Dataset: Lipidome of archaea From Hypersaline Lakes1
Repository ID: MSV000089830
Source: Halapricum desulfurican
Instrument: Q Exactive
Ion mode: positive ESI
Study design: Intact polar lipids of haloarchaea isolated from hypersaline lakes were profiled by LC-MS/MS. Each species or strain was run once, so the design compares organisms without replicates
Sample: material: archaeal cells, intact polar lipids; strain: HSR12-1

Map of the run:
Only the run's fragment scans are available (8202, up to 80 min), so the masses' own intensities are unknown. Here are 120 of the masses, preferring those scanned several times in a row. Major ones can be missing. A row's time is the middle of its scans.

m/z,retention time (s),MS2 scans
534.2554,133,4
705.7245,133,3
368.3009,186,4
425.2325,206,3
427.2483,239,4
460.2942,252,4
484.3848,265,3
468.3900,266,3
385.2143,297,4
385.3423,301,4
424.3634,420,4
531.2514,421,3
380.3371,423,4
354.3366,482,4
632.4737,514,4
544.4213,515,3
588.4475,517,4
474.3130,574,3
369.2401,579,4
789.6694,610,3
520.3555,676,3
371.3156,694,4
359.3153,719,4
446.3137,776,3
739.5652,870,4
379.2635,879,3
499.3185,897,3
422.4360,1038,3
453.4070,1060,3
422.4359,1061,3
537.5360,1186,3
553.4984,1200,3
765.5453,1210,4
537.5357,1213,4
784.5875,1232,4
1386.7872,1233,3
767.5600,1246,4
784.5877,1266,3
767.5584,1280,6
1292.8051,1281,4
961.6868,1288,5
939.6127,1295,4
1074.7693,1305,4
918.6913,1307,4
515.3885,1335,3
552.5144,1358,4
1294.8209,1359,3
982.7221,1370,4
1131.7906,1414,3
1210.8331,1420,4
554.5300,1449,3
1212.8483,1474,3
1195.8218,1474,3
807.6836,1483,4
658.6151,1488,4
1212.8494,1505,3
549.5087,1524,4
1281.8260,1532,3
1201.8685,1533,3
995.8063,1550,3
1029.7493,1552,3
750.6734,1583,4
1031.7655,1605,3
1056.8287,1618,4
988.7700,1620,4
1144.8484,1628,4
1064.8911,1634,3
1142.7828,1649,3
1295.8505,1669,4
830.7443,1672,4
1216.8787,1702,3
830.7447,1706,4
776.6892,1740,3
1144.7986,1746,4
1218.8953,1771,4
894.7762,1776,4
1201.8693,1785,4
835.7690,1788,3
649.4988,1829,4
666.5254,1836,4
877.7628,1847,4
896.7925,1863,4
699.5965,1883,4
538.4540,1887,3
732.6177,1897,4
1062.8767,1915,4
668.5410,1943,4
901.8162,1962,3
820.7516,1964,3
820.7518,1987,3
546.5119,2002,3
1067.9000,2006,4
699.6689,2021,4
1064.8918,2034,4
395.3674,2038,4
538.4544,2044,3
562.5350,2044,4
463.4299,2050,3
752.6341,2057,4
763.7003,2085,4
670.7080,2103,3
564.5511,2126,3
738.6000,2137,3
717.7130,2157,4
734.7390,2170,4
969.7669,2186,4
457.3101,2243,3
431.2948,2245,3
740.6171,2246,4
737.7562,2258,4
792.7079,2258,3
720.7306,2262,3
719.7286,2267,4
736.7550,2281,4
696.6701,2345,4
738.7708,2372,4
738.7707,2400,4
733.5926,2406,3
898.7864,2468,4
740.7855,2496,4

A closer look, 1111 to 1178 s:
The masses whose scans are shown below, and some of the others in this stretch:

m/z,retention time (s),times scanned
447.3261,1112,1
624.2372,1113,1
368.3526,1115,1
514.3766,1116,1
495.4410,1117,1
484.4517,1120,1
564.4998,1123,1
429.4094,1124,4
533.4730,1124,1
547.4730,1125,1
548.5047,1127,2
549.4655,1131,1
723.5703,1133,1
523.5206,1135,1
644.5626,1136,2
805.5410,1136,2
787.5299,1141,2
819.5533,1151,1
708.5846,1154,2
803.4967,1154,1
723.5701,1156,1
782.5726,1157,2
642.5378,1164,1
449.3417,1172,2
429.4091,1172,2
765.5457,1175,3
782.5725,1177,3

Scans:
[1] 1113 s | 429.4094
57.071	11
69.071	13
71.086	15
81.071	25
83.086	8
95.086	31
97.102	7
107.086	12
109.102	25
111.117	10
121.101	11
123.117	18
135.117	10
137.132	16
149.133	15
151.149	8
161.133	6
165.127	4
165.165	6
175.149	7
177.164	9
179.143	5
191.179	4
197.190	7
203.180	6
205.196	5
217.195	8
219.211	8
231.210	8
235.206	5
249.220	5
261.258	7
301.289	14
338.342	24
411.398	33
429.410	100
The ion is C30H53O+.
Peak assignments: 57.071 C4H9+; 69.071 C5H9+; 71.086 C5H11+; 81.071 C6H9+; 83.086 C6H11+; 95.086 C7H11+; 97.102 C7H13+; 107.086 C8H11+; 109.102 C8H13+; 111.117 C8H15+; 121.101 C9H13+; 123.117 C9H15+; 135.117 C10H15+; 149.133 C11H17+; 151.149 C11H19+; 161.133 C12H17+; 165.165 C12H21+; 175.149 C13H19+; 177.164 C13H21+; 179.143 C12H19O+; 191.179 C14H23+; 197.190 C13H25O+; 203.180 C15H23+; 205.196 C15H25+; 235.206 C16H27O+ (loss of C14H26); 261.258 C19H33+ (loss of C11H20O); 429.410 C30H53O+ precursor

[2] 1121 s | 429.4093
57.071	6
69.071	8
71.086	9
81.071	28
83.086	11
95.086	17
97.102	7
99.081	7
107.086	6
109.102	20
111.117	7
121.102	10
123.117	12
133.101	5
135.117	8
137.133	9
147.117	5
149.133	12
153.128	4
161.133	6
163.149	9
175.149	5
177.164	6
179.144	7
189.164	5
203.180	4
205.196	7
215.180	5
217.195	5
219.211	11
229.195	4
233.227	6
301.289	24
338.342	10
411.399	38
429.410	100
The ion is C30H53O+.
Peak assignments: 57.071 C4H9+; 69.071 C5H9+; 71.086 C5H11+; 81.071 C6H9+; 83.086 C6H11+; 95.086 C7H11+; 97.102 C7H13+; 99.081 C6H11O+; 107.086 C8H11+; 109.102 C8H13+; 111.117 C8H15+; 121.102 C9H13+; 123.117 C9H15+; 133.101 C10H13+; 135.117 C10H15+; 137.133 C10H17+; 147.117 C11H15+; 149.133 C11H17+; 153.128 C10H17O+; 161.133 C12H17+; 163.149 C12H19+; 175.149 C13H19+; 177.164 C13H21+; 179.144 C12H19O+; 189.164 C14H21+; 203.180 C15H23+; 205.196 C15H25+; 215.180 C16H23+; 217.195 C16H25+; 219.211 C16H27+; 229.195 C17H25+; 233.227 C17H29+ (loss of C13H24O); 411.399 C30H51+ (loss of H2O); 429.410 C30H53O+ precursor

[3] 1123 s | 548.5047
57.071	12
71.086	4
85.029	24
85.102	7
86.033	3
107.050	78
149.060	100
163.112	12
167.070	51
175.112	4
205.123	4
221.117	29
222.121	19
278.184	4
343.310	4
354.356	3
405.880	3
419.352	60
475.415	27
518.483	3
[M+NH4]+ of C35H62O3; probably Irganox 1076, CCCCCCCCCCCCCCCCCCOC(=O)CCc1cc(C(C)(C)C)c(O)c(C(C)(C)C)c1 or a near isomer. Likely class: Fatty Acyls.
Peak assignments: 57.071 C4H9+; 71.086 C5H11+; 85.029 C4H5O2+; 85.102 C6H13+; 107.050 C7H7O+; 149.060 C9H9O2+; 163.112 C11H15O+; 167.070 C9H11O3+; 205.123 C13H17O2+; 221.117 C13H17O3+

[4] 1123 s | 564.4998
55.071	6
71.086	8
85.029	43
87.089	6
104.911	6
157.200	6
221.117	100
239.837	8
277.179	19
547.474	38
The ion is C35H66NO4+.
Peak assignments: 71.086 C5H11+; 85.029 C4H5O2+; 221.117 C13H17O3+; 547.474 C35H63O4+ (loss of NH3)

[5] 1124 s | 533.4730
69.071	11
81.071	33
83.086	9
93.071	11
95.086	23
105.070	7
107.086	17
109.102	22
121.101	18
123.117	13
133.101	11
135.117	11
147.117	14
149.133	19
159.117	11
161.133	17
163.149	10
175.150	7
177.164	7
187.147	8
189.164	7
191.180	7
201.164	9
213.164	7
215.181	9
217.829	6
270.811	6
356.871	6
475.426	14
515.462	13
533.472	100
Candidate ion formulas, none certain: C38H61O+, score 0.79. Under C38H61O+: assigned product ions: 515.462 C38H59+, 215.181 C16H23+, 213.164 C16H21+, 201.164 C15H21+, 191.180 C14H23+, 177.164 C13H21+, 163.149 C12H19+, 161.133 C12H17+, 159.117 C12H15+, 149.133 C11H17+, 147.117 C11H15+, 135.117 C10H15+, 133.101 C10H13+, 123.117 C9H15+, 121.101 C9H13+, 109.102 C8H13+, 107.086 C8H11+, 105.070 C8H9+, 95.086 C7H11+, 93.071 C7H9+, 83.086 C6H11+, 81.071 C6H9+, 69.071 C5H9+.

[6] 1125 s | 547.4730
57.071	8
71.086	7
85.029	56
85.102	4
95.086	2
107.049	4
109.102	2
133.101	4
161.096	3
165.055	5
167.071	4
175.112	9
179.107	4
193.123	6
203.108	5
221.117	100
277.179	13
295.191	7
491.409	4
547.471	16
Ion formula probably C35H63O4+. This ion alone may not settle the call.
Peak assignments: 57.071 C4H9+; 71.086 C5H11+; 85.029 C4H5O2+; 165.055 C9H9O3+; 193.123 C12H17O2+; 203.108 C13H15O2+; 221.117 C13H17O3+; 295.191 C17H27O4+; 547.471 C35H63O4+ precursor

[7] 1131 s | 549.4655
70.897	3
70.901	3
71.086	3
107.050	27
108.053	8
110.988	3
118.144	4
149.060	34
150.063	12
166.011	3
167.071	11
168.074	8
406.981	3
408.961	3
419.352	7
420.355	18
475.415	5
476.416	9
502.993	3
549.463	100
Fragments with one fitting formula: 107.050 C7H7O+, 71.086 C5H11+.

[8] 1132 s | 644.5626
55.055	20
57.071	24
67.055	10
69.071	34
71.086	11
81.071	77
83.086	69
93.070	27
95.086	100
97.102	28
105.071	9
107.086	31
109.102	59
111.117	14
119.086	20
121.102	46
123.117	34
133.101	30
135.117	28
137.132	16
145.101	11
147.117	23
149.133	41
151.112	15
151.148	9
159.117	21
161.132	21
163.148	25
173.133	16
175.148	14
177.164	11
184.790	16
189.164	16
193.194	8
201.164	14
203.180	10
Likely formula C41H70O4 ([M+NH4]+, ion C41H74NO4+).
Peak assignments: 55.055 C4H7+; 57.071 C4H9+; 67.055 C5H7+; 69.071 C5H9+; 71.086 C5H11+; 81.071 C6H9+; 83.086 C6H11+; 93.070 C7H9+; 95.086 C7H11+; 97.102 C7H13+; 105.071 C8H9+; 107.086 C8H11+; 109.102 C8H13+; 111.117 C8H15+; 119.086 C9H11+; 121.102 C9H13+; 123.117 C9H15+; 133.101 C10H13+; 135.117 C10H15+; 137.132 C10H17+; 145.101 C11H13+; 147.117 C11H15+; 149.133 C11H17+; 151.112 C10H15O+; 151.148 C11H19+; 159.117 C12H15+; 161.132 C12H17+; 163.148 C12H19+; 173.133 C13H17+; 175.148 C13H19+; 177.164 C13H21+; 189.164 C14H21+; 201.164 C15H21+; 203.180 C15H23+

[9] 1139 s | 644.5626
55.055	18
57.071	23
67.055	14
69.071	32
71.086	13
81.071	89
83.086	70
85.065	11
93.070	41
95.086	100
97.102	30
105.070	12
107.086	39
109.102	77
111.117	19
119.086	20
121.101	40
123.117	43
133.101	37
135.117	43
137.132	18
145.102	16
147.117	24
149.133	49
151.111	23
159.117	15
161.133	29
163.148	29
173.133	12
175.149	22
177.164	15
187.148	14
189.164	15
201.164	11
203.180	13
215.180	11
Likely formula C41H70O4 ([M+NH4]+, ion C41H74NO4+).
Peak assignments: 55.055 C4H7+; 57.071 C4H9+; 67.055 C5H7+; 69.071 C5H9+; 71.086 C5H11+; 81.071 C6H9+; 83.086 C6H11+; 85.065 C5H9O+; 93.070 C7H9+; 95.086 C7H11+; 97.102 C7H13+; 105.070 C8H9+; 107.086 C8H11+; 109.102 C8H13+; 111.117 C8H15+; 119.086 C9H11+; 121.101 C9H13+; 123.117 C9H15+; 133.101 C10H13+; 135.117 C10H15+; 137.132 C10H17+; 145.102 C11H13+; 147.117 C11H15+; 149.133 C11H17+; 151.111 C10H15O+; 159.117 C12H15+; 161.133 C12H17+; 163.148 C12H19+; 173.133 C13H17+; 175.149 C13H19+; 177.164 C13H21+; 201.164 C15H21+; 203.180 C15H23+; 215.180 C16H23+

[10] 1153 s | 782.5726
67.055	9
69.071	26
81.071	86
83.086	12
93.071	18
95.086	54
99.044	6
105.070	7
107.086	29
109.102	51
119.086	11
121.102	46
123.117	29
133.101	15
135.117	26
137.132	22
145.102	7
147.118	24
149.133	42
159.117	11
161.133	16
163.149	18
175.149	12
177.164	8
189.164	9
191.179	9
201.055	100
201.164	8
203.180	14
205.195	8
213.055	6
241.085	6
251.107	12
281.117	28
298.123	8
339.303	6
Likely formula C51H72O5 ([M+NH4]+, ion C51H76NO5+).
Peak assignments: 67.055 C5H7+; 69.071 C5H9+; 81.071 C6H9+; 83.086 C6H11+; 93.071 C7H9+; 95.086 C7H11+; 99.044 C5H7O2+; 105.070 C8H9+; 107.086 C8H11+; 109.102 C8H13+; 119.086 C9H11+; 121.102 C9H13+; 123.117 C9H15+; 133.101 C10H13+; 135.117 C10H15+; 137.132 C10H17+; 145.102 C11H13+; 147.118 C11H15+; 149.133 C11H17+; 159.117 C12H15+; 161.133 C12H17+; 163.149 C12H19+; 175.149 C13H19+; 177.164 C13H21+; 189.164 C14H21+; 201.055 C12H9O3+; 201.164 C15H21+; 203.180 C15H23+; 251.107 C17H15O2+

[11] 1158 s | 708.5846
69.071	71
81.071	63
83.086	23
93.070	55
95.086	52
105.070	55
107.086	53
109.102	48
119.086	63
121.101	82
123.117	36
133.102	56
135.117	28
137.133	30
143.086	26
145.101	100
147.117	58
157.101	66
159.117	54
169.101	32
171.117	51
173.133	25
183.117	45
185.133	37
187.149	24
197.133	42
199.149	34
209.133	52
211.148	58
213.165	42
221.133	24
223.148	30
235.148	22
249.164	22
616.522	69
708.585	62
Fragments with one fitting formula: 173.133 C13H17+, 147.117 C11H15+, 145.101 C11H13+, 143.086 C11H11+, 137.133 C10H17+, 135.117 C10H15+, 133.102 C10H13+, 123.117 C9H15+, 121.101 C9H13+, 119.086 C9H11+, 109.102 C8H13+, 107.086 C8H11+, 105.070 C8H9+, 95.086 C7H11+, 93.070 C7H9+, 83.086 C6H11+, 81.071 C6H9+.

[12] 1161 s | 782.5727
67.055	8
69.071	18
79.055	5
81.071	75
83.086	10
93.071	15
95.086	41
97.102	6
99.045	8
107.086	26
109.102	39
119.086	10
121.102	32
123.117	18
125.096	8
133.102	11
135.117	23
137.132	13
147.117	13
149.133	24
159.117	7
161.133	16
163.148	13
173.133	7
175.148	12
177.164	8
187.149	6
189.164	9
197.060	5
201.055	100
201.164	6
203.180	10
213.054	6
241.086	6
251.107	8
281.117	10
Likely formula C51H72O5 ([M+NH4]+, ion C51H76NO5+).
Peak assignments: 67.055 C5H7+; 69.071 C5H9+; 79.055 C6H7+; 81.071 C6H9+; 83.086 C6H11+; 93.071 C7H9+; 95.086 C7H11+; 97.102 C7H13+; 99.045 C5H7O2+; 107.086 C8H11+; 109.102 C8H13+; 119.086 C9H11+; 121.102 C9H13+; 123.117 C9H15+; 125.096 C8H13O+; 133.102 C10H13+; 135.117 C10H15+; 137.132 C10H17+; 147.117 C11H15+; 149.133 C11H17+; 159.117 C12H15+; 161.133 C12H17+; 163.148 C12H19+; 173.133 C13H17+; 175.148 C13H19+; 177.164 C13H21+; 187.149 C14H19+; 189.164 C14H21+; 197.060 C13H9O2+; 201.055 C12H9O3+; 201.164 C15H21+; 203.180 C15H23+; 241.086 C15H13O3+

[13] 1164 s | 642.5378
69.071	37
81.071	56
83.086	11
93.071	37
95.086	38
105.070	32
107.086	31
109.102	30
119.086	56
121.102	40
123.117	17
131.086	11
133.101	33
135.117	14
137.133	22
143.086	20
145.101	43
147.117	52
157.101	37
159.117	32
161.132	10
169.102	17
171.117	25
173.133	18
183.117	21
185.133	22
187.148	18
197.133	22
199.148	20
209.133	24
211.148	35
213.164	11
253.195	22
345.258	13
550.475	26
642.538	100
Fragments with one fitting formula: 173.133 C13H17+, 169.102 C13H13+, 147.117 C11H15+, 145.101 C11H13+, 143.086 C11H11+, 137.133 C10H17+, 135.117 C10H15+, 133.101 C10H13+, 131.086 C10H11+, 123.117 C9H15+, 121.102 C9H13+, 119.086 C9H11+, 109.102 C8H13+, 107.086 C8H11+, 105.070 C8H9+, 95.086 C7H11+, 93.071 C7H9+, 83.086 C6H11+, 81.071 C6H9+, 69.071 C5H9+.

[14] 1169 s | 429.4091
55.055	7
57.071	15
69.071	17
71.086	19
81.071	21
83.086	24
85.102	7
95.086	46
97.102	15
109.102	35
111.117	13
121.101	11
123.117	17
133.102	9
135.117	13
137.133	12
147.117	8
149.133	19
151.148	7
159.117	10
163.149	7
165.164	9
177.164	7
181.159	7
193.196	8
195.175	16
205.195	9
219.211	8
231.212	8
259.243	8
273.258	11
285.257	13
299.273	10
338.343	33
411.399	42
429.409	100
The ion is C30H53O+.
Peak assignments: 55.055 C4H7+; 57.071 C4H9+; 69.071 C5H9+; 71.086 C5H11+; 81.071 C6H9+; 83.086 C6H11+; 85.102 C6H13+; 95.086 C7H11+; 97.102 C7H13+; 109.102 C8H13+; 111.117 C8H15+; 121.101 C9H13+; 123.117 C9H15+; 133.102 C10H13+; 135.117 C10H15+; 137.133 C10H17+; 147.117 C11H15+; 149.133 C11H17+; 151.148 C11H19+; 159.117 C12H15+; 163.149 C12H19+; 165.164 C12H21+; 177.164 C13H21+; 181.159 C12H21O+; 193.196 C14H25+; 195.175 C13H23O+; 219.211 C16H27+; 231.212 C17H27+ (loss of C13H26O); 259.243 C19H31+ (loss of C11H22O); 273.258 C20H33+ (loss of C10H20O); 429.409 C30H53O+ precursor

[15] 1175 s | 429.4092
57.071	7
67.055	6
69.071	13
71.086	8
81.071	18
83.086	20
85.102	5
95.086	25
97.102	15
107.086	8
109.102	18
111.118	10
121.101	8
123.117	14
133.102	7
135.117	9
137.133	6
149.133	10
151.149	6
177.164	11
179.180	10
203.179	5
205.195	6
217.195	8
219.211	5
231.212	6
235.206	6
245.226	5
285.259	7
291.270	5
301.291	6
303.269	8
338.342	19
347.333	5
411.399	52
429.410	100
The ion is C30H53O+.
Peak assignments: 57.071 C4H9+; 67.055 C5H7+; 69.071 C5H9+; 71.086 C5H11+; 81.071 C6H9+; 83.086 C6H11+; 85.102 C6H13+; 95.086 C7H11+; 97.102 C7H13+; 107.086 C8H11+; 109.102 C8H13+; 111.118 C8H15+; 121.101 C9H13+; 123.117 C9H15+; 133.102 C10H13+; 135.117 C10H15+; 137.133 C10H17+; 149.133 C11H17+; 151.149 C11H19+; 177.164 C13H21+; 179.180 C13H23+; 205.195 C15H25+; 217.195 C16H25+; 219.211 C16H27+; 231.212 C17H27+ (loss of C13H26O); 235.206 C16H27O+ (loss of C14H26); 285.259 C21H33+ (loss of C9H20O); 291.270 C20H35O+ (loss of C10H18); 301.291 C22H37+ (loss of C8H16O); 347.333 C24H43O+ (loss of C6H10); 429.410 C30H53O+ precursor

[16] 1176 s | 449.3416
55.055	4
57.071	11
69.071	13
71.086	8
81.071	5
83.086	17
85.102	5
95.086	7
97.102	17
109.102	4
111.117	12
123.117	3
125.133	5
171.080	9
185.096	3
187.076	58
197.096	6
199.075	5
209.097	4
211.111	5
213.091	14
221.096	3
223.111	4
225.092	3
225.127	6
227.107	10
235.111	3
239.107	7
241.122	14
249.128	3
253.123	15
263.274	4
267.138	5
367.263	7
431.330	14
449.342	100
Ion formula probably C31H45O2+.
Peak assignments: 55.055 C4H7+; 57.071 C4H9+; 69.071 C5H9+; 71.086 C5H11+; 81.071 C6H9+; 83.086 C6H11+; 85.102 C6H13+; 95.086 C7H11+; 97.102 C7H13+; 109.102 C8H13+; 111.117 C8H15+; 123.117 C9H15+; 125.133 C9H17+; 171.080 C12H11O+; 187.076 C12H11O2+; 197.096 C14H13O+; 199.075 C13H11O2+; 209.097 C15H13O+; 213.091 C14H13O2+; 225.092 C15H13O2+; 227.107 C15H15O2+; 249.128 C18H17O+; 253.123 C17H17O2+ (loss of C14H28); 263.274 C19H35+ (loss of C12H10O2); 449.342 C31H45O2+ precursor

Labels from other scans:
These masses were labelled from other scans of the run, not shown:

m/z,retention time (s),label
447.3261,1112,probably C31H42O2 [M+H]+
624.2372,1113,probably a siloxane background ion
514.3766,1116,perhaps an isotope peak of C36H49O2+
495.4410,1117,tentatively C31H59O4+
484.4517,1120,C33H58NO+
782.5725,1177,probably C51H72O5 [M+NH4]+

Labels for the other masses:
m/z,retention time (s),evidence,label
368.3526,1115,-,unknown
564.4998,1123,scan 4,C35H66NO4+
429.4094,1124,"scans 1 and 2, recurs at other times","C30H53O+ (perhaps background, or a peak's tail)"
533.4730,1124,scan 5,unknown
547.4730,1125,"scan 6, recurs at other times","tentatively C35H63O4+ (perhaps background, or a peak's tail)"
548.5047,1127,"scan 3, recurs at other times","likely Irganox 1076 or an isomer, C35H62O3 [M+NH4]+, usually a lab contaminant (perhaps background, or a peak's tail)"
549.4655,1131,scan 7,unknown
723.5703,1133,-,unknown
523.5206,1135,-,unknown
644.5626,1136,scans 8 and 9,probably C41H70O4 [M+NH4]+
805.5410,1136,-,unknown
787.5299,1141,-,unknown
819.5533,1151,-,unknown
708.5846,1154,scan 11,unknown
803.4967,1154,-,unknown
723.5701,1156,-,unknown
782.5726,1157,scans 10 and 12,probably C51H72O5 [M+NH4]+
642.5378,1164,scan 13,unknown
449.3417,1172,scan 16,tentatively C31H45O2+
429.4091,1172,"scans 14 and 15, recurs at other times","C30H53O+ (perhaps background, or a peak's tail)"
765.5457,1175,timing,probably [M+H]+ of the molecule that gives 782.5725 (C51H72O5)

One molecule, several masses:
- At 1177 s, 2 masses probably come from one molecule, C51H72O5: 782.5725 [M+NH4]+ and 765.5457 [M+H]+.